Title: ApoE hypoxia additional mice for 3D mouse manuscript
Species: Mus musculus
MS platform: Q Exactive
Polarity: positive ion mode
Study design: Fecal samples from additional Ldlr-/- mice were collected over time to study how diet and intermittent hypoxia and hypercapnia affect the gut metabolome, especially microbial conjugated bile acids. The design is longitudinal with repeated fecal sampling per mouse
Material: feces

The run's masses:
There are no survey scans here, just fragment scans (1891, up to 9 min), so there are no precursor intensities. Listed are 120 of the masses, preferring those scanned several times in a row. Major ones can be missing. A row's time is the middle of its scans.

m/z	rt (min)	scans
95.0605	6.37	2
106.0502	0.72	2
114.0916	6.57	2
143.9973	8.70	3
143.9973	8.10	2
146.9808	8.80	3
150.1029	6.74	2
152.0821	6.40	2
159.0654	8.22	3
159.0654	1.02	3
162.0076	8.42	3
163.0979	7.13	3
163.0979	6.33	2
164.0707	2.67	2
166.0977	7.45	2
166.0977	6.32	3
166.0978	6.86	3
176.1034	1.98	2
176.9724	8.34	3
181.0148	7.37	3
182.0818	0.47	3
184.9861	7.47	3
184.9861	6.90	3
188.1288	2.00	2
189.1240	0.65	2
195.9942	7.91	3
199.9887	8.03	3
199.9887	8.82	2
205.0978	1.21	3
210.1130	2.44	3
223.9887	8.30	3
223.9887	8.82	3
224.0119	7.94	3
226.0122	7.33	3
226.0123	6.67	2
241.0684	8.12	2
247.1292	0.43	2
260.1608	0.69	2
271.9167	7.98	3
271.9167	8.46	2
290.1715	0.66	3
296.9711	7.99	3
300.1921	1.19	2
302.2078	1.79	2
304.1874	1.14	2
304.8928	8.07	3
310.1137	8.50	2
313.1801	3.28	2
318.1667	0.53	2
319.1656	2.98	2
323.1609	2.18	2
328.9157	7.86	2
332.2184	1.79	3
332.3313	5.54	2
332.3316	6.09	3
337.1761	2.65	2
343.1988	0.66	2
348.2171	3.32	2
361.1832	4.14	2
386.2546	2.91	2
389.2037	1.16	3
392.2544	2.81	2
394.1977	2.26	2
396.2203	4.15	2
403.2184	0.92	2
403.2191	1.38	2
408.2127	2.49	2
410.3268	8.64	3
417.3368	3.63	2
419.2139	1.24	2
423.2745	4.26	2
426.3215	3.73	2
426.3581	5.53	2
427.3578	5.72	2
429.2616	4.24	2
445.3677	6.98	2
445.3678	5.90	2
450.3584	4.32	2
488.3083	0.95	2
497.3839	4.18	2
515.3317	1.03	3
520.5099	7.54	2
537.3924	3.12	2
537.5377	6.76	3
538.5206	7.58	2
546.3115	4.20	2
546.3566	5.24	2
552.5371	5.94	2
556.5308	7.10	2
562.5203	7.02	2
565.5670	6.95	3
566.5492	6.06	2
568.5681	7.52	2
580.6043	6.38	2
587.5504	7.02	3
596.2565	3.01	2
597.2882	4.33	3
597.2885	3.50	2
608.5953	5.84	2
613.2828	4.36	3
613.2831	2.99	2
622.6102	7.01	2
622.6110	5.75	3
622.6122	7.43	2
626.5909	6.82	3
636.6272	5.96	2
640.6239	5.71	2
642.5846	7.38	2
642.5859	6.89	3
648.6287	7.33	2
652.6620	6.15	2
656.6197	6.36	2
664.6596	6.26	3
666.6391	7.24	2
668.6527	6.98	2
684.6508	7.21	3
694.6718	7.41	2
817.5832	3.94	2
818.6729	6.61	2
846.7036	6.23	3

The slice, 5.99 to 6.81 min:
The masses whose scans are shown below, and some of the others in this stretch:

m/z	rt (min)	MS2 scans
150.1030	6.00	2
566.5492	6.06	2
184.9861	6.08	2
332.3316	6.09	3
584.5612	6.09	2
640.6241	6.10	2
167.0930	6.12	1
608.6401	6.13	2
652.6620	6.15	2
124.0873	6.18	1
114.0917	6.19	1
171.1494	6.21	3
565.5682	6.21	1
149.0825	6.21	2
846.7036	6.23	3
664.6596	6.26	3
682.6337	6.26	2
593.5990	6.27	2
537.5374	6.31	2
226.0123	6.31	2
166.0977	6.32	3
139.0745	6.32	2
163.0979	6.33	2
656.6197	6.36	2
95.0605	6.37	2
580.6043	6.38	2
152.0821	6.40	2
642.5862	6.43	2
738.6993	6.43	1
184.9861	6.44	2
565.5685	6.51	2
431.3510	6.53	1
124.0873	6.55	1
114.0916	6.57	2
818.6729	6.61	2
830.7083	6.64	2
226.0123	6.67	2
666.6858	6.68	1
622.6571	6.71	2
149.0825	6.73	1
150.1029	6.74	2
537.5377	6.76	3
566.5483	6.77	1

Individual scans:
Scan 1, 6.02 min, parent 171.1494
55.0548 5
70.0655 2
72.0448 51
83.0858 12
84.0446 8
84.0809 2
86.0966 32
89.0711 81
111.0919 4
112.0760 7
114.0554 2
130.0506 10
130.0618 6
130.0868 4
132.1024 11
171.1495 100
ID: Likely formula C9H18N2O ([M+H]+, ion C9H19N2O+).
Annotated peaks: 55.0548 C4H7+; 72.0448 C3H6NO+; 83.0858 C6H11+; 84.0446 C4H6NO+; 86.0966 C5H12N+; 89.0711 C3H9N2O+; 111.0919 C6H11N2+; 112.0760 C6H10NO+; 171.1495 C9H19N2O+ (precursor)
Ranked candidates for C9H18N2O [M+H]+: 3-Cyclohexyl-1,1-dimethylurea, CN(C)C(=O)NC1CCCCC1 45%; none of these 55%

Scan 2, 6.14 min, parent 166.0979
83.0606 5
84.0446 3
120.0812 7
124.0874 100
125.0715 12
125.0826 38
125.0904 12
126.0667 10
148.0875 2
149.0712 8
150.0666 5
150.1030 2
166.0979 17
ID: Likely formula C8H11N3O ([M+H]+, ion C8H12N3O+).
Annotated peaks: 83.0606 C4H7N2+; 124.0874 C6H10N3+; 125.0715 C6H9N2O+; 126.0667 C5H8N3O+; 149.0712 C8H9N2O+; 150.0666 C7H8N3O+; 166.0979 C8H12N3O+ (precursor)
Ranked candidates for C8H11N3O [M+H]+: N-(2,5-dimethylpyrimidin-4-yl)acetamide, CC(=O)Nc1nc(C)ncc1C (in silico) 9%; CC(=O)Nc1cnc(C)nc1C (in silico) 4%; CC(=O)Nc1nc(C)cnc1C (in silico) 4%; none of these 83%

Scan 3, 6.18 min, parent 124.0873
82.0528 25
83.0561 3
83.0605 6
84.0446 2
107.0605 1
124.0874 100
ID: The ion is C6H10N3+.
Annotated peaks: 83.0605 C4H7N2+; 107.0605 C6H7N2+; 124.0874 C6H10N3+ (precursor)

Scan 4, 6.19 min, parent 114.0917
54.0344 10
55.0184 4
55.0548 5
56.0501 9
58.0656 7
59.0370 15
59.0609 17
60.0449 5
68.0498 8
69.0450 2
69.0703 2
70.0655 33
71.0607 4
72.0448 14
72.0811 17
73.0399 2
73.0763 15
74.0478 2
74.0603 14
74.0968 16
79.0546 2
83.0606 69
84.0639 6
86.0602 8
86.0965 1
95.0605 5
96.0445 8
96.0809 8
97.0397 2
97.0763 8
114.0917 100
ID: Likely formula C6H11NO ([M+H]+, ion C6H12NO+).
Annotated peaks: 54.0344 C3H4N+; 55.0184 C3H3O+; 55.0548 C4H7+; 56.0501 C3H6N+; 58.0656 C3H8N+; 60.0449 C2H6NO+; 68.0498 C4H6N+; 70.0655 C4H8N+; 72.0448 C3H6NO+; 72.0811 C4H10N+; 74.0603 C3H8NO+; 86.0602 C4H8NO+; 96.0809 C6H10N+; 114.0917 C6H12NO+ (precursor)
Ranked candidates for C6H11NO [M+H]+: Caprolactam, OC1=NCCCCC1 48%; 3-iminohexan-2-one, CCCC(=N)C(C)=O 6%; none of these 46%

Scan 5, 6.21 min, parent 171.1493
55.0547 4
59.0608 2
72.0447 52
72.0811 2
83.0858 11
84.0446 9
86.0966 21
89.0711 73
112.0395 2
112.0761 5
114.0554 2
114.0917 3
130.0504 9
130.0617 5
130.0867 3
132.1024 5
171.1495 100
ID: Likely formula C9H18N2O ([M+H]+, ion C9H19N2O+).
Annotated peaks: 55.0547 C4H7+; 72.0447 C3H6NO+; 83.0858 C6H11+; 84.0446 C4H6NO+; 86.0966 C5H12N+; 89.0711 C3H9N2O+; 112.0761 C6H10NO+; 114.0917 C6H12NO+; 171.1495 C9H19N2O+ (precursor)
Ranked candidates for C9H18N2O [M+H]+: 3-Cyclohexyl-1,1-dimethylurea, CN(C)C(=O)NC1CCCCC1 45%; none of these 55%

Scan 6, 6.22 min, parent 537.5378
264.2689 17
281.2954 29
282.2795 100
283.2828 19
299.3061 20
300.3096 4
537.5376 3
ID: [M+H]+ of C34H68N2O2; a weak lead is N-[2-(hexadecanoylamino)ethyl]hexadecanamide, CCCCCCCCCCCCCCCC(=O)NCCNC(=O)CCCCCCCCCCCCCCC or something close to it. Likely class: Fatty Acyls.
Annotated peaks: 264.2689 C18H34N+; 281.2954 C18H37N2+; 282.2795 C18H36NO+; 299.3061 C18H39N2O+; 537.5376 C34H69N2O2+ (precursor)

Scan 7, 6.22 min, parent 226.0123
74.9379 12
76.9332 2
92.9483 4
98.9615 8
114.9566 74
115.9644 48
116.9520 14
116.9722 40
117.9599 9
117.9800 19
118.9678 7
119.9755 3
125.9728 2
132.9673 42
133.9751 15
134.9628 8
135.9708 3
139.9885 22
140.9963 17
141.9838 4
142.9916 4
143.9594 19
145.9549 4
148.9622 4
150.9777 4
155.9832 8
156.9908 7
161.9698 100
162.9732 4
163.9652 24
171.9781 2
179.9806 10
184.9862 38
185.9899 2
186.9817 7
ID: Likely inorganic or metal-containing ion.

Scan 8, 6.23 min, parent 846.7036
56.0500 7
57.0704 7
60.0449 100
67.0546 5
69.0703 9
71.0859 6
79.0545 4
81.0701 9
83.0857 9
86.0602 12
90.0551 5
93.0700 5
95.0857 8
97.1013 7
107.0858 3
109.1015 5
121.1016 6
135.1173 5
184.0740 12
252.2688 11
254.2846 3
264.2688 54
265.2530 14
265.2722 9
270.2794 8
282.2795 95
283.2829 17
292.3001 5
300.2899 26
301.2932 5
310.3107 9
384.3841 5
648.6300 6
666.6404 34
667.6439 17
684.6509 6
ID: Likely formula C48H95NO10 ([M+H]+, ion C48H96NO10+).
Annotated peaks: 56.0500 C3H6N+; 57.0704 C4H9+; 60.0449 C2H6NO+; 67.0546 C5H7+; 69.0703 C5H9+; 71.0859 C5H11+; 81.0701 C6H9+; 83.0857 C6H11+; 86.0602 C4H8NO+; 90.0551 C3H8NO2+; 93.0700 C7H9+; 95.0857 C7H11+; 97.1013 C7H13+; 109.1015 C8H13+; 121.1016 C9H13+; 135.1173 C10H15+; 252.2688 C17H34N+; 264.2688 C18H34N+; 265.2530 C18H33O+; 270.2794 C17H36NO+; 282.2795 C18H36NO+; 292.3001 C20H38N+; 300.2899 C18H38NO2+; 310.3107 C20H40NO+; 384.3841 C24H50NO2+; 648.6300 C42H82NO3+; 666.6404 C42H84NO4+; 684.6509 C42H86NO5+

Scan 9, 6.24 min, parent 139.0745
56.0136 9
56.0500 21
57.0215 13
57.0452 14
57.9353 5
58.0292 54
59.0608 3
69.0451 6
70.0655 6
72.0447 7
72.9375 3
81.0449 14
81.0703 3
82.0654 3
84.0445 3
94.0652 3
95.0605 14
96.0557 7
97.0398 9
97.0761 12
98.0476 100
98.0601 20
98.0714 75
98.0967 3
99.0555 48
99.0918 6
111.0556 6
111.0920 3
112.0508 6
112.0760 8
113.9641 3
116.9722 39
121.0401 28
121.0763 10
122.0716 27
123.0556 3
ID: Fragments with one fitting formula: 122.0716 C6H8N3+, 112.0508 C4H6N3O+, 111.0556 C5H7N2O+, 99.0555 C4H7N2O+, 98.0714 C4H8N3+, 98.0601 C5H8NO+, 97.0761 C5H9N2+, 97.0398 C4H5N2O+, 96.0557 C4H6N3+, 95.0605 C5H7N2+, 81.0449 C4H5N2+, 72.0447 C3H6NO+, 70.0655 C4H8N+, 69.0451 C3H5N2+.

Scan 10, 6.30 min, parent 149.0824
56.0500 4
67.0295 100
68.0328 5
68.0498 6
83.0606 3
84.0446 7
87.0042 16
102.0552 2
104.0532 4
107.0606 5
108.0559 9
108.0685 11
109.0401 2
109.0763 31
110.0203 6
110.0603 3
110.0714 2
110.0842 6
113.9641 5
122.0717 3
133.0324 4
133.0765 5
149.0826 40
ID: The ion is C7H9N4+.
Annotated peaks: 56.0500 C3H6N+; 67.0295 C3H3N2+; 68.0498 C4H6N+; 107.0606 C6H7N2+; 108.0559 C5H6N3+; 108.0685 C6H8N2+•; 109.0763 C6H9N2+; 149.0826 C7H9N4+ (precursor)
Ranked candidates for C7H8N4 [M+H]+: (2,6-dimethylpyrimidin-4-yl)cyanamide, Cc1cc(NC#N)nc(C)n1 8%; Cc1nc(C)nc(CC#N)n1 (in silico) 3%; none of these 89%

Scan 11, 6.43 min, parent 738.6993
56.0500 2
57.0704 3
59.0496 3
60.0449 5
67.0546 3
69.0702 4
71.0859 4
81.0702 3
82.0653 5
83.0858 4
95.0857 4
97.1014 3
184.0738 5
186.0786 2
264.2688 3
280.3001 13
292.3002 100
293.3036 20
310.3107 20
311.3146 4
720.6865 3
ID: Tentative composition C46H92NO5+.
Annotated peaks: 60.0449 C2H6NO+; 71.0859 C5H11+; 82.0653 C5H8N+; 95.0857 C7H11+; 280.3001 C19H38N+; 292.3002 C20H38N+; 310.3107 C20H40NO+

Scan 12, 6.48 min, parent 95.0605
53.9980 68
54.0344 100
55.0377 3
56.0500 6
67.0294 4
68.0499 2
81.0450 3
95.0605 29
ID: The ion is C5H7N2+.
Annotated peaks: 54.0344 C3H4N+; 56.0500 C3H6N+; 67.0294 C3H3N2+; 95.0605 C5H7N2+ (precursor)

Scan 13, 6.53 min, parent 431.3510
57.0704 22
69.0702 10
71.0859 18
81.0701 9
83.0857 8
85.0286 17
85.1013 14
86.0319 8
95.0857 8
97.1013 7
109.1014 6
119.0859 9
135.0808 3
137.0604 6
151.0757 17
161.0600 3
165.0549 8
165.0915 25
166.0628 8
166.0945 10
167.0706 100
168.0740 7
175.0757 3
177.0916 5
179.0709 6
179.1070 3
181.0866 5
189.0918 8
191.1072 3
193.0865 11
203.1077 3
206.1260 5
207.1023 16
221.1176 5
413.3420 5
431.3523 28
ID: Likely formula C28H46O3 ([M+H]+, ion C28H47O3+).
Annotated peaks: 57.0704 C4H9+; 69.0702 C5H9+; 71.0859 C5H11+; 81.0701 C6H9+; 83.0857 C6H11+; 85.0286 C4H5O2+; 85.1013 C6H13+; 95.0857 C7H11+; 97.1013 C7H13+; 109.1014 C8H13+; 119.0859 C9H11+; 137.0604 C8H9O2+; 151.0757 C9H11O2+; 165.0549 C9H9O3+; 165.0915 C10H13O2+; 167.0706 C9H11O3+; 177.0916 C11H13O2+; 179.0709 C10H11O3+; 181.0866 C10H13O3+; 189.0918 C12H13O2+; 193.0865 C11H13O3+; 207.1023 C12H15O3+; 221.1176 C13H17O3+; 413.3420 C28H45O2+; 431.3523 C28H47O3+ (precursor)
Ranked candidates for C28H46O3 [M+H]+: CC(=CCC1=C(O)C(C)=C(C)C(=O)C1=O)CCCC(C)CCCC(C)CCCC(C)C 25%; CC1=C(C)C2=C(CCC(C)(CCCC(C)CCCC(C)CCCC(C)C)O2)C(=O)C1=O 19%; 2-hexadecyl-2,7,8-trimethyl-3,4-dihydrochromene-5,6-dione, CCCCCCCCCCCCCCCCC1(C)CCC2=C(O1)C(C)=C(C)C(=O)C2=O 3%; none of these 53%

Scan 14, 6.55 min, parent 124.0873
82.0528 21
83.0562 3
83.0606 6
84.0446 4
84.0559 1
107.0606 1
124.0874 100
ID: The ion is C6H10N3+.
Annotated peaks: 83.0606 C4H7N2+; 107.0606 C6H7N2+; 124.0874 C6H10N3+ (precursor)

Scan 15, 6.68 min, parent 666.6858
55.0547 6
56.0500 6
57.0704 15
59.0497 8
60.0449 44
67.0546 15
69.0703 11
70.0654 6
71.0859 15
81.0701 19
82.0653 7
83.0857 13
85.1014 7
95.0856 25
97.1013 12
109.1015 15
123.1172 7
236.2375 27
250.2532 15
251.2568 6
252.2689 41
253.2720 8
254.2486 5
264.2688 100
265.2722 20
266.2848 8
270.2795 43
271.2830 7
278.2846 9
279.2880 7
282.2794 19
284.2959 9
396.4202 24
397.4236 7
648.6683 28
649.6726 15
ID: Fragments with one fitting formula: 123.1172 C9H15+, 109.1015 C8H13+, 97.1013 C7H13+, 95.0856 C7H11+, 85.1014 C6H13+, 83.0857 C6H11+, 82.0653 C5H8N+, 81.0701 C6H9+, 71.0859 C5H11+, 70.0654 C4H8N+, 69.0703 C5H9+, 67.0546 C5H7+, 60.0449 C2H6NO+, 59.0497 C3H7O+, 57.0704 C4H9+, 56.0500 C3H6N+, 55.0547 C4H7+.

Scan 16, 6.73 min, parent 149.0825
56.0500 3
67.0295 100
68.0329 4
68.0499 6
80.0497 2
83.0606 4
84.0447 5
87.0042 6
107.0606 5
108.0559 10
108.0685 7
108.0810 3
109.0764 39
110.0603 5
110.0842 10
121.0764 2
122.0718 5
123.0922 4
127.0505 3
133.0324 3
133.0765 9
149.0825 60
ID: The ion is C7H9N4+.
Annotated peaks: 67.0295 C3H3N2+; 68.0499 C4H6N+; 107.0606 C6H7N2+; 108.0559 C5H6N3+; 109.0764 C6H9N2+; 122.0718 C6H8N3+; 149.0825 C7H9N4+ (precursor)
Ranked candidates for C7H8N4 [M+H]+: (2,6-dimethylpyrimidin-4-yl)cyanamide, Cc1cc(NC#N)nc(C)n1 8%; Cc1nc(C)nc(CC#N)n1 (in silico) 3%; none of these 89%

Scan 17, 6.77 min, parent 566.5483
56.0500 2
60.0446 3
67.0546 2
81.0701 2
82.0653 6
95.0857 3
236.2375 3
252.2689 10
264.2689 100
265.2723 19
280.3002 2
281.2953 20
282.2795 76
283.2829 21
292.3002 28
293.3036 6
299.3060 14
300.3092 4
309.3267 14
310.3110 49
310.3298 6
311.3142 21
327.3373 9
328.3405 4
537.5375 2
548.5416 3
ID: A weak lead: Cer 36:1;O2, C36H71NO3, [M+H]+.
Annotated peaks: 82.0653 C5H8N+; 252.2689 C17H34N+; 264.2689 C18H34N+; 282.2795 C18H36NO+; 292.3002 C20H38N+; 310.3110 C20H40NO+

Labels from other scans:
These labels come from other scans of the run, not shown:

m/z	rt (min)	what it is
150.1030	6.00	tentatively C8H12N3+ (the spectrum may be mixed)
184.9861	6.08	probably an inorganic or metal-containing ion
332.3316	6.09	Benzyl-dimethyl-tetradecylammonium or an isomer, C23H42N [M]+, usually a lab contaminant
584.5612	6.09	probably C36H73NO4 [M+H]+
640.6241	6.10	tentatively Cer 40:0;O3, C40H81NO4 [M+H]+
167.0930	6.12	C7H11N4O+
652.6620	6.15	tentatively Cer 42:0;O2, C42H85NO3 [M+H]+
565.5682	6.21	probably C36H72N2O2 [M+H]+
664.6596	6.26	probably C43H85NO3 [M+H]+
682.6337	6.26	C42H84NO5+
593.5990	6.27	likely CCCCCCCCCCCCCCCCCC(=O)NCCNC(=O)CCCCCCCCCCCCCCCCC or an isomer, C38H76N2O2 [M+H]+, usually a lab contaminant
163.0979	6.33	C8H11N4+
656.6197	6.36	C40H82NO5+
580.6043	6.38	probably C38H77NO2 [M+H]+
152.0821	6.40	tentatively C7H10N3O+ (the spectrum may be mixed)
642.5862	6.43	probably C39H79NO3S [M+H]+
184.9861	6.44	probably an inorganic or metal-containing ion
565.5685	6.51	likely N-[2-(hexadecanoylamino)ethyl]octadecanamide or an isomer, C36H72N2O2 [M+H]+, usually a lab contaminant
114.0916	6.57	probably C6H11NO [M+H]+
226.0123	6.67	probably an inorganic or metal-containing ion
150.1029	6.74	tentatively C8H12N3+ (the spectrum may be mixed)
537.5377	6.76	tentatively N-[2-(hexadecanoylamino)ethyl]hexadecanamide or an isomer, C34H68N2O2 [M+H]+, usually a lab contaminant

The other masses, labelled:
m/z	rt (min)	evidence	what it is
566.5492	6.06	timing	probably [M+H-H2O]+ of the molecule that gives 584.5612 (C36H73NO4)
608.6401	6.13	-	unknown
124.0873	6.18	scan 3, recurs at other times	C6H10N3+ (perhaps background, or a peak's tail)
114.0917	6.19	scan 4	probably C6H11NO [M+H]+
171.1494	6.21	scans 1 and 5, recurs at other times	probably C9H18N2O [M+H]+ (perhaps background, or a peak's tail)
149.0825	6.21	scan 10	C7H9N4+
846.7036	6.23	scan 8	probably C48H95NO10 [M+H]+
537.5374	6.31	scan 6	tentatively N-[2-(hexadecanoylamino)ethyl]hexadecanamide or an isomer, C34H68N2O2 [M+H]+, usually a lab contaminant
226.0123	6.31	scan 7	probably an inorganic or metal-containing ion
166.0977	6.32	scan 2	probably C8H11N3O [M+H]+
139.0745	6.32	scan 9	unknown
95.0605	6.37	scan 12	C5H7N2+
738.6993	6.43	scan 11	tentatively C46H92NO5+
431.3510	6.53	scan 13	probably C28H46O3 [M+H]+
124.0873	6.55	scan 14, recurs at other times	C6H10N3+ (perhaps background, or a peak's tail)
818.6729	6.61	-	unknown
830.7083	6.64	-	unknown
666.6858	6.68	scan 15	unknown
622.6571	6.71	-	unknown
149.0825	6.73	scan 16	C7H9N4+
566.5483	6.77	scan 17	tentatively Cer 36:1;O2, C36H71NO3 [M+H]+

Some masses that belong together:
- At 6.09 min, 2 masses probably come from one molecule, C36H73NO4: 584.5612 [M+H]+ and 566.5492 [M+H-H2O]+.